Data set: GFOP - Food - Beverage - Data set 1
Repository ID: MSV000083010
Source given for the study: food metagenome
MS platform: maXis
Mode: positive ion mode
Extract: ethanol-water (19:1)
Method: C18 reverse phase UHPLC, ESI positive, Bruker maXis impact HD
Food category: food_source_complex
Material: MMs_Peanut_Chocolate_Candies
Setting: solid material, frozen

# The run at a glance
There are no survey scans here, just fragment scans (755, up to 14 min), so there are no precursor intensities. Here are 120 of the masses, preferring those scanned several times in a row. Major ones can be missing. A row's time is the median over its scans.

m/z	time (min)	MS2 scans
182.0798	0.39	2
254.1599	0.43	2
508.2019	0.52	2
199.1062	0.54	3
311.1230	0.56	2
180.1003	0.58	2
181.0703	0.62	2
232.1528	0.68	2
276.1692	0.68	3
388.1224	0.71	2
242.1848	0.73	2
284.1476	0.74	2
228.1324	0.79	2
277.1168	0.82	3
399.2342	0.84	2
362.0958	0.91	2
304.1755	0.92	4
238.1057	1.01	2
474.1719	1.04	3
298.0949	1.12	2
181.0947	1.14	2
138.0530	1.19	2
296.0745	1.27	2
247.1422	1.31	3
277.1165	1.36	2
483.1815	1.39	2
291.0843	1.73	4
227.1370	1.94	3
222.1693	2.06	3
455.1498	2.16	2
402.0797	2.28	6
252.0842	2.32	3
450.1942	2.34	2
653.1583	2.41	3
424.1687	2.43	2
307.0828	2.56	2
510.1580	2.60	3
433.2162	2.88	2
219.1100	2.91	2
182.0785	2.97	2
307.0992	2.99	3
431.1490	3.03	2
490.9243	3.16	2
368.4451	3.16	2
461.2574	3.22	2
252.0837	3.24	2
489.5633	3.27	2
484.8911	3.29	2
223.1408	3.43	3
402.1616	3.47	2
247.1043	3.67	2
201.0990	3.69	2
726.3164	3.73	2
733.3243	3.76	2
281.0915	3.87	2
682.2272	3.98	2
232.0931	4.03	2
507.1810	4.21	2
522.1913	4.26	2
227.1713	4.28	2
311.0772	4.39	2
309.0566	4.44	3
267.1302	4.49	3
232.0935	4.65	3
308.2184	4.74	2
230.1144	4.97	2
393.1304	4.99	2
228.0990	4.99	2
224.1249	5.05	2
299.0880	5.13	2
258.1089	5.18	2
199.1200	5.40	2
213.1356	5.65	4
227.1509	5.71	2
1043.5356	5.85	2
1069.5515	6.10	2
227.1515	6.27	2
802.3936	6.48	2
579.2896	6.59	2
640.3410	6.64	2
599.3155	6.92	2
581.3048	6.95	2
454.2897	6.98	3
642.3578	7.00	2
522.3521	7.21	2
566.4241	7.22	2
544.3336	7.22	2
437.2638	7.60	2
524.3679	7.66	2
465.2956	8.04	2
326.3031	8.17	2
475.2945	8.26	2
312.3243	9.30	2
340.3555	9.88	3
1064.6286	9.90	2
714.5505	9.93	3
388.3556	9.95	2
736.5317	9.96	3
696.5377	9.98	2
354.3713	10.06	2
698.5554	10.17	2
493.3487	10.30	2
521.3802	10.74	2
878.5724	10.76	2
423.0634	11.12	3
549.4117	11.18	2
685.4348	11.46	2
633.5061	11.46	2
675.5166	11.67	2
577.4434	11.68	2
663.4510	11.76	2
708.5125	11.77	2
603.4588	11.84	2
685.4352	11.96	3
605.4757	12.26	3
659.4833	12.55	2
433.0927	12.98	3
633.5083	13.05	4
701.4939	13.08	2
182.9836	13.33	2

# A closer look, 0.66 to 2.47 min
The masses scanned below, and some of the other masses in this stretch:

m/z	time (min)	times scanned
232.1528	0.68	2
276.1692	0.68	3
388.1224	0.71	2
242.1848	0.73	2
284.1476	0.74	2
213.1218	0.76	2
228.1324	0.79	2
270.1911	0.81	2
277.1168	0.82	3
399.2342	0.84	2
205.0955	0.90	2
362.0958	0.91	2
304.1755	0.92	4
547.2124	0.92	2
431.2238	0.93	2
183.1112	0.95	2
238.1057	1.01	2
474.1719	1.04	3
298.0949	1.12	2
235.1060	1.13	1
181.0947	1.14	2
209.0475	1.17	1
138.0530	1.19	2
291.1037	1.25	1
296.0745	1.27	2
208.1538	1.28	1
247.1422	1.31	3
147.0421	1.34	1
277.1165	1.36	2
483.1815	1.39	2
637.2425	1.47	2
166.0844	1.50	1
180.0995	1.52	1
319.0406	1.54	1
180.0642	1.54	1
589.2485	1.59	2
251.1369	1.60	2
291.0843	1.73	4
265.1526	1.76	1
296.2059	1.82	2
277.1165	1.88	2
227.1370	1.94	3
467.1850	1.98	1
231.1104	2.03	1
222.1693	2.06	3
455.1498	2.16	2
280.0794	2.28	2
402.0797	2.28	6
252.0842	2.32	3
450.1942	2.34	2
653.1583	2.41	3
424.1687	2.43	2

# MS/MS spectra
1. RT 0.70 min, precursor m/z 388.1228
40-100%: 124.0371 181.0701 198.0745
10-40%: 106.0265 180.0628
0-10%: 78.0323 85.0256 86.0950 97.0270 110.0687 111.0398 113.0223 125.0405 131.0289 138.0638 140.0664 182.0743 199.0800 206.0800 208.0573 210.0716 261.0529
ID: Peaks explained: 198.0745 C9H12NO4+, 181.0701 C6H13O6+, 124.0371 C6H6NO2+. Tentative composition C16H22NO10+.

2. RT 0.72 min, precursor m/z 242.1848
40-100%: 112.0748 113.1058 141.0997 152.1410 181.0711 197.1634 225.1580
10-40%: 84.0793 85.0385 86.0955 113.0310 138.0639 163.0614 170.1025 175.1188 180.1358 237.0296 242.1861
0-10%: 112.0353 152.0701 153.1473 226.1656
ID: Precursor loses NH3 to 225.1580, CH3NO to 197.1634. Assigned product ions: 225.1580 C12H21N2O2+, 197.1634 C11H21N2O+, 113.1058 C6H13N2+, 112.0748 C6H10NO+. Tentative composition C12H24N3O2+.
Ranked candidates for C12H23N3O2 [M+H]+:
3-(4-aminobutyl)-6-(2-methylpropyl)piperazine-2,5-dione, CC(C)CC1NC(=O)C(CCCCN)NC1=O (14%)
3-(4-aminobutyl)-6-[(2S)-butan-2-yl]piperazine-2,5-dione, CCC(C)C1NC(=O)C(CCCCN)NC1=O (in silico) (9%)
none of these (77%)

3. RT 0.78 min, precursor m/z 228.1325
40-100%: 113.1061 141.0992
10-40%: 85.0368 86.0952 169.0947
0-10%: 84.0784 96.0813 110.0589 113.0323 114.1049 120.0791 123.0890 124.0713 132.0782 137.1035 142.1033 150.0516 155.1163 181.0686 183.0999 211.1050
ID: Tentative composition C10H18N3O3+. The call may need more than this one scan. Some main peaks are unassigned, so the spectrum may be mixed.

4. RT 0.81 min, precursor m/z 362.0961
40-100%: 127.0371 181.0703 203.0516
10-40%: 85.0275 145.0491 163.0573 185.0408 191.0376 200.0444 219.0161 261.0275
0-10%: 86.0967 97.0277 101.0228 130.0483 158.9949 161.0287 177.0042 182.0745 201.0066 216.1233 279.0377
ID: Precursor loses C6H10O5 to 200.0444. Small ions: 130.0483 C5H8NO3+, 101.0228 C4H5O3+, 86.0967 C5H12N+, 85.0275 C4H5O2+. Formula: undetermined. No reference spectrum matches.

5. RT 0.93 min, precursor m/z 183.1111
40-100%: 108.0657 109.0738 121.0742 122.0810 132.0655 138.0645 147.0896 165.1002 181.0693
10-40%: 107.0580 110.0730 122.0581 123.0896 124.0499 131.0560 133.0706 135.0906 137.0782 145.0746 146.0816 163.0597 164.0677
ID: Precursor loses H2O to 165.1002, 2 H2O to 147.0896, C2H4O2 to 123.0896. The ion is C9H15N2O2+. A better scan would help confirm this. Some main peaks are unassigned, so the spectrum may be mixed.

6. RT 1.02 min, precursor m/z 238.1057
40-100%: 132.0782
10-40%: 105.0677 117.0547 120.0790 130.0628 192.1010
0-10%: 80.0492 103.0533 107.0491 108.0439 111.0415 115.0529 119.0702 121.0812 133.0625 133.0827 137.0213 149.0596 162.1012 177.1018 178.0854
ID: Precursor loses CH2O2 to 192.1010. Tentative composition C12H16NO4+. This ion alone may not settle the call.

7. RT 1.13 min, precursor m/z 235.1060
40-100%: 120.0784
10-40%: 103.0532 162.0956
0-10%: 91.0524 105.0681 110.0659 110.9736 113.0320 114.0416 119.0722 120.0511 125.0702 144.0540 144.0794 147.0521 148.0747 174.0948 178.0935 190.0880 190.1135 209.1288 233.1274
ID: The ion is C12H15N2O3+. A better scan would help confirm this.

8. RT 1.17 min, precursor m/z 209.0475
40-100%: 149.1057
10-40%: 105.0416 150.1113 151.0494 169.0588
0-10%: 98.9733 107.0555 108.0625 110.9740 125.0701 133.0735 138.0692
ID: Formula: undetermined. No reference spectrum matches.

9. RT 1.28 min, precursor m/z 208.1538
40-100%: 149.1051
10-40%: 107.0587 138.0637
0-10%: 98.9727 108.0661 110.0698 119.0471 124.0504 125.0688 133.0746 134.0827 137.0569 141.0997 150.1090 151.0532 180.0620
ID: Assigned product ions: 149.1051 C9H13N2+, 133.0746 C8H9N2+, 107.0587 C6H7N2+. Likely formula C10H17N5 ([M+H]+, ion C10H18N5+).

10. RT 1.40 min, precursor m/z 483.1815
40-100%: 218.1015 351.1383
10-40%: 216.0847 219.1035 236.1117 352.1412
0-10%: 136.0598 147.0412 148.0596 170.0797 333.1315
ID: Precursor loses C5H8O4 to 351.1383. Likely formula C19H26N6O9 ([M+H]+, ion C19H27N6O9+).
Ranked candidates for C19H26N6O9 [M+H]+:
O=C(O)CC(NC(=O)CCCCNc1ncnc2c1ncn2C1OC(CO)C(O)C1O)C(=O)O (in silico) (13%)
none of these (87%)

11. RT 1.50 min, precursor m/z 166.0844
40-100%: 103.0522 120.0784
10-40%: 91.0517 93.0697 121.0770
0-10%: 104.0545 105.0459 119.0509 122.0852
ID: Precursor loses CH2O2 to 120.0784, C2H5NO2 to 91.0517. Tentative composition C9H12NO2+. Possibly formed in the source.

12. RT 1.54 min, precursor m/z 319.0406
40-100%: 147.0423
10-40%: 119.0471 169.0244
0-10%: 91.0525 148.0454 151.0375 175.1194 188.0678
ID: [M+Na]+ of C13H12O8, probably Coutaric acid, O=C(C=Cc1ccc(O)cc1)OC(C(=O)O)C(O)C(=O)O. Class: Cinnamic acids and derivatives.
Ranked candidates for C13H12O8 [M+Na]+:
Coutaric acid, O=C(C=Cc1ccc(O)cc1)OC(C(=O)O)C(O)C(=O)O (73%)
O=C(C=Cc1ccc(O)cc1)OC(=O)C(O)C(O)C(=O)O (3%)
none of these (24%)

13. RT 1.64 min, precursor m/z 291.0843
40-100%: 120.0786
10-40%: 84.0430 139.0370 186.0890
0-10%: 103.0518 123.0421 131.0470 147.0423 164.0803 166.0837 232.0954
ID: Fragments: 147.0423 C9H7O2+, 139.0370 C7H7O3+, 131.0470 C9H7O+, 123.0421 C7H7O2+. Tentative composition C15H15O6+.

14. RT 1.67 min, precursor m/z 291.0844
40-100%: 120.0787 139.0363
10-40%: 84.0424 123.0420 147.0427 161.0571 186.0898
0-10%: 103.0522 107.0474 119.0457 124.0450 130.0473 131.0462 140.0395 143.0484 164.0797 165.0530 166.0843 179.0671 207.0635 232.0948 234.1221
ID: Assigned ions: 147.0427 C9H7O2+, 123.0420 C7H7O2+. Tentative composition C15H15O6+.

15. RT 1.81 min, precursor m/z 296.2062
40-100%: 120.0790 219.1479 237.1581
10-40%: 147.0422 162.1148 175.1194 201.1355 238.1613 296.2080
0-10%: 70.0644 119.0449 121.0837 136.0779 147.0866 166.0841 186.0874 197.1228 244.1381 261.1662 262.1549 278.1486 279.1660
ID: Peaks explained: 237.1581 C13H21N2O2+, 120.0790 C8H10N+. Tentative composition C14H26N5O2+.

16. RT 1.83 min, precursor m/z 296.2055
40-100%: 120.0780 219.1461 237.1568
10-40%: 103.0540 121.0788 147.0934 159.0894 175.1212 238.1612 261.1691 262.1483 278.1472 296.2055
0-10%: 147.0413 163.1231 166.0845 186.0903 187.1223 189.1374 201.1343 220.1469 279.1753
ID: Precursor loses H2O + NH3 to 261.1691. Assigned ions: 237.1568 C13H21N2O2+, 219.1461 C13H19N2O+, 175.1212 C11H15N2+. Tentative composition C14H26N5O2+.

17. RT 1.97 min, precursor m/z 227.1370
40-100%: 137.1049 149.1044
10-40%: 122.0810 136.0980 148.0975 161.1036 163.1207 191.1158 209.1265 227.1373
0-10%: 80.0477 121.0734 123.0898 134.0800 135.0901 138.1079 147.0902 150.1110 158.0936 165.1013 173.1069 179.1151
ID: Precursor loses H2O to 209.1265, 2 H2O to 191.1158, CH2O2 + H2O to 163.1207. Fragments: 191.1158 C11H15N2O+, 163.1207 C10H15N2+, 122.0810 C4H12NO3+. Likely formula C11H18N2O3 ([M+H]+, ion C11H19N2O3+). Class: Diazines.

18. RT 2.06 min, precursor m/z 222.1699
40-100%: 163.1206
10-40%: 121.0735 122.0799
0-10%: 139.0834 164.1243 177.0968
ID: Tentative composition C11H20N5+. The call may need more than this one scan.

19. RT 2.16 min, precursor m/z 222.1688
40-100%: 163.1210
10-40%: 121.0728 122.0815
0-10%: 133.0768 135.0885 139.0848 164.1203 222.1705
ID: Small ions: 163.1210 C10H15N2+. Ranked ion formulas (unconfirmed): C11H20N5+ 0.11. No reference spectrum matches.

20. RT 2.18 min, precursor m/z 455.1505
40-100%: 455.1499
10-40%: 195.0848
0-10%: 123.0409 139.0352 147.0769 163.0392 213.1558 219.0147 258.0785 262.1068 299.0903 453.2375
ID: Assigned product ions: 299.0903 C18H11N4O+, 195.0848 C8H11N4O2+. [M+H]+ of C26H22N4O2S; best candidate, uncertain: O=S(=O)(N=C(N=C(Nc1ccccc1)Nc1ccccc1)c1ccccc1)c1ccccc1.
Ranked candidates for C26H22N4O2S [M+H]+:
O=S(=O)(N=C(N=C(Nc1ccccc1)Nc1ccccc1)c1ccccc1)c1ccccc1 (54%)
none of these (46%)

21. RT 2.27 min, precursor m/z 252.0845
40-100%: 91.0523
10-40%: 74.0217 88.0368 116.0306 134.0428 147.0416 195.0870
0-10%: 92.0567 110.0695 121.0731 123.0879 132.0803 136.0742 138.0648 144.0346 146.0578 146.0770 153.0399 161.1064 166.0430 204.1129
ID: Fragment formulas: 147.0416 C9H7O2+, 134.0428 C4H8NO4+, 91.0523 C7H7+. [M+H]+ of C12H13NO5, probably Phenylacetylaspartic acid, O=C(O)CC(NC(=O)Cc1ccccc1)C(=O)O. Class: Carboxylic acids and derivatives.
Ranked candidates for C12H13NO5 [M+H]+:
Phenylacetylaspartic acid, O=C(O)CC(NC(=O)Cc1ccccc1)C(=O)O (75%)
none of these (25%)

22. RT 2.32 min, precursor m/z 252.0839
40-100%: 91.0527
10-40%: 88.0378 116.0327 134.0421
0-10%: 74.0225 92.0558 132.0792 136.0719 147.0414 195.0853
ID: [M+H]+ of C12H13NO5, probably Phenylacetylaspartic acid, O=C(O)CC(NC(=O)Cc1ccccc1)C(=O)O. Class: Carboxylic acids and derivatives.
Ranked candidates for C12H13NO5 [M+H]+:
Phenylacetylaspartic acid, O=C(O)CC(NC(=O)Cc1ccccc1)C(=O)O (77%)
none of these (23%)

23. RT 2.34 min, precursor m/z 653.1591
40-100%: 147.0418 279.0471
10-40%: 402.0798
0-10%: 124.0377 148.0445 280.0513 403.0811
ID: Tentative composition C34H30NaO12+. This ion alone may not settle the call.

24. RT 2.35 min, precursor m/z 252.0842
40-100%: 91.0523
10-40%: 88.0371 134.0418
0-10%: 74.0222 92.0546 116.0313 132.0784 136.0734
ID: Small ions: 74.0222 C2H4NO2+. Formula: undetermined. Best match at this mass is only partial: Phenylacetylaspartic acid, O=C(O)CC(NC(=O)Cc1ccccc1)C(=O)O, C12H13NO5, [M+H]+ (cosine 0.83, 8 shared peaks).

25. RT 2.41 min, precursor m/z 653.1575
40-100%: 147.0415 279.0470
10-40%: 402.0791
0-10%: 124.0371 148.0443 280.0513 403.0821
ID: Tentative composition C34H30NaO12+. This ion alone may not settle the call.

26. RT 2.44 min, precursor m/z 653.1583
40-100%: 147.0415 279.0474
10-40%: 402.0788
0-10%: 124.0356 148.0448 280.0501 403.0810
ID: Tentative composition C34H30NaO12+. This ion alone may not settle the call.

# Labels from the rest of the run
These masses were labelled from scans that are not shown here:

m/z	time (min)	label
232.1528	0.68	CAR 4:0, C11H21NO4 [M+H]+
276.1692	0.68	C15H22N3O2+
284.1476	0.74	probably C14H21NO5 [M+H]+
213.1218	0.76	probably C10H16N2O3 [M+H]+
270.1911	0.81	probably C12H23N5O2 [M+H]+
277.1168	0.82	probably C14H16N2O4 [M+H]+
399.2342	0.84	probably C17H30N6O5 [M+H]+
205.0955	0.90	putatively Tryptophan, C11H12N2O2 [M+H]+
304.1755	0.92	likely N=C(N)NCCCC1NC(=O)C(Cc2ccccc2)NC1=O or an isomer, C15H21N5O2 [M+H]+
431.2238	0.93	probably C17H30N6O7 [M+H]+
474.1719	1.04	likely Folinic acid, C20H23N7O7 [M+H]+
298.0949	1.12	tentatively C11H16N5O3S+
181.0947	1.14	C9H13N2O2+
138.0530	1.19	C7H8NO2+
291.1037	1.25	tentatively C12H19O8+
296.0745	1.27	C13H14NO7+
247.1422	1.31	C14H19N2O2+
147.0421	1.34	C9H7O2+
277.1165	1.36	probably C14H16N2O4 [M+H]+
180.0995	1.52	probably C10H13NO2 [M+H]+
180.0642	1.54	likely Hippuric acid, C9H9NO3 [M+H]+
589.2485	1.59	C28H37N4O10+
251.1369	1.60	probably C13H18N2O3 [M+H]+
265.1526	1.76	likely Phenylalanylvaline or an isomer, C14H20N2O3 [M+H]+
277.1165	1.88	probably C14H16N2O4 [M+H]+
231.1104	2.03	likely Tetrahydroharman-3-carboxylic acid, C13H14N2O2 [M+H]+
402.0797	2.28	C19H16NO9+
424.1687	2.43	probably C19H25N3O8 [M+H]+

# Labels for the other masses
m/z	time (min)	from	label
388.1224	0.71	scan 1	tentatively C16H22NO10+
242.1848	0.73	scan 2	tentatively C12H24N3O2+
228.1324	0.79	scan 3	tentatively C10H18N3O3+ (the spectrum may be mixed)
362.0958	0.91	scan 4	unknown
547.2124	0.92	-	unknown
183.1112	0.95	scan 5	probably C9H15N2O2+ (the spectrum may be mixed)
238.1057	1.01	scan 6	tentatively C12H16NO4+
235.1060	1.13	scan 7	probably C12H15N2O3+
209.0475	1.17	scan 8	unknown
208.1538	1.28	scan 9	probably C10H17N5 [M+H]+
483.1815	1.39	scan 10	probably C19H26N6O9 [M+H]+
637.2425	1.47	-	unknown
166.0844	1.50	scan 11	tentatively C9H12NO2+
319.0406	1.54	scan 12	likely Coutaric acid, C13H12O8 [M+Na]+
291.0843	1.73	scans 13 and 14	tentatively C15H15O6+
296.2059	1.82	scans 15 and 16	tentatively C14H26N5O2+
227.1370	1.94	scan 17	probably C11H18N2O3 [M+H]+
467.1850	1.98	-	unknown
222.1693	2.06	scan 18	tentatively C11H20N5+
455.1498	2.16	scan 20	tentatively O=S(=O)(N=C(N=C(Nc1ccccc1)Nc1ccccc1)c1ccccc1)c1ccccc1, C26H22N4O2S [M+H]+
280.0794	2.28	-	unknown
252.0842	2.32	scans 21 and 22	likely Phenylacetylaspartic acid, C12H13NO5 [M+H]+
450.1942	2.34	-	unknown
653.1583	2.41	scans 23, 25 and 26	tentatively C34H30NaO12+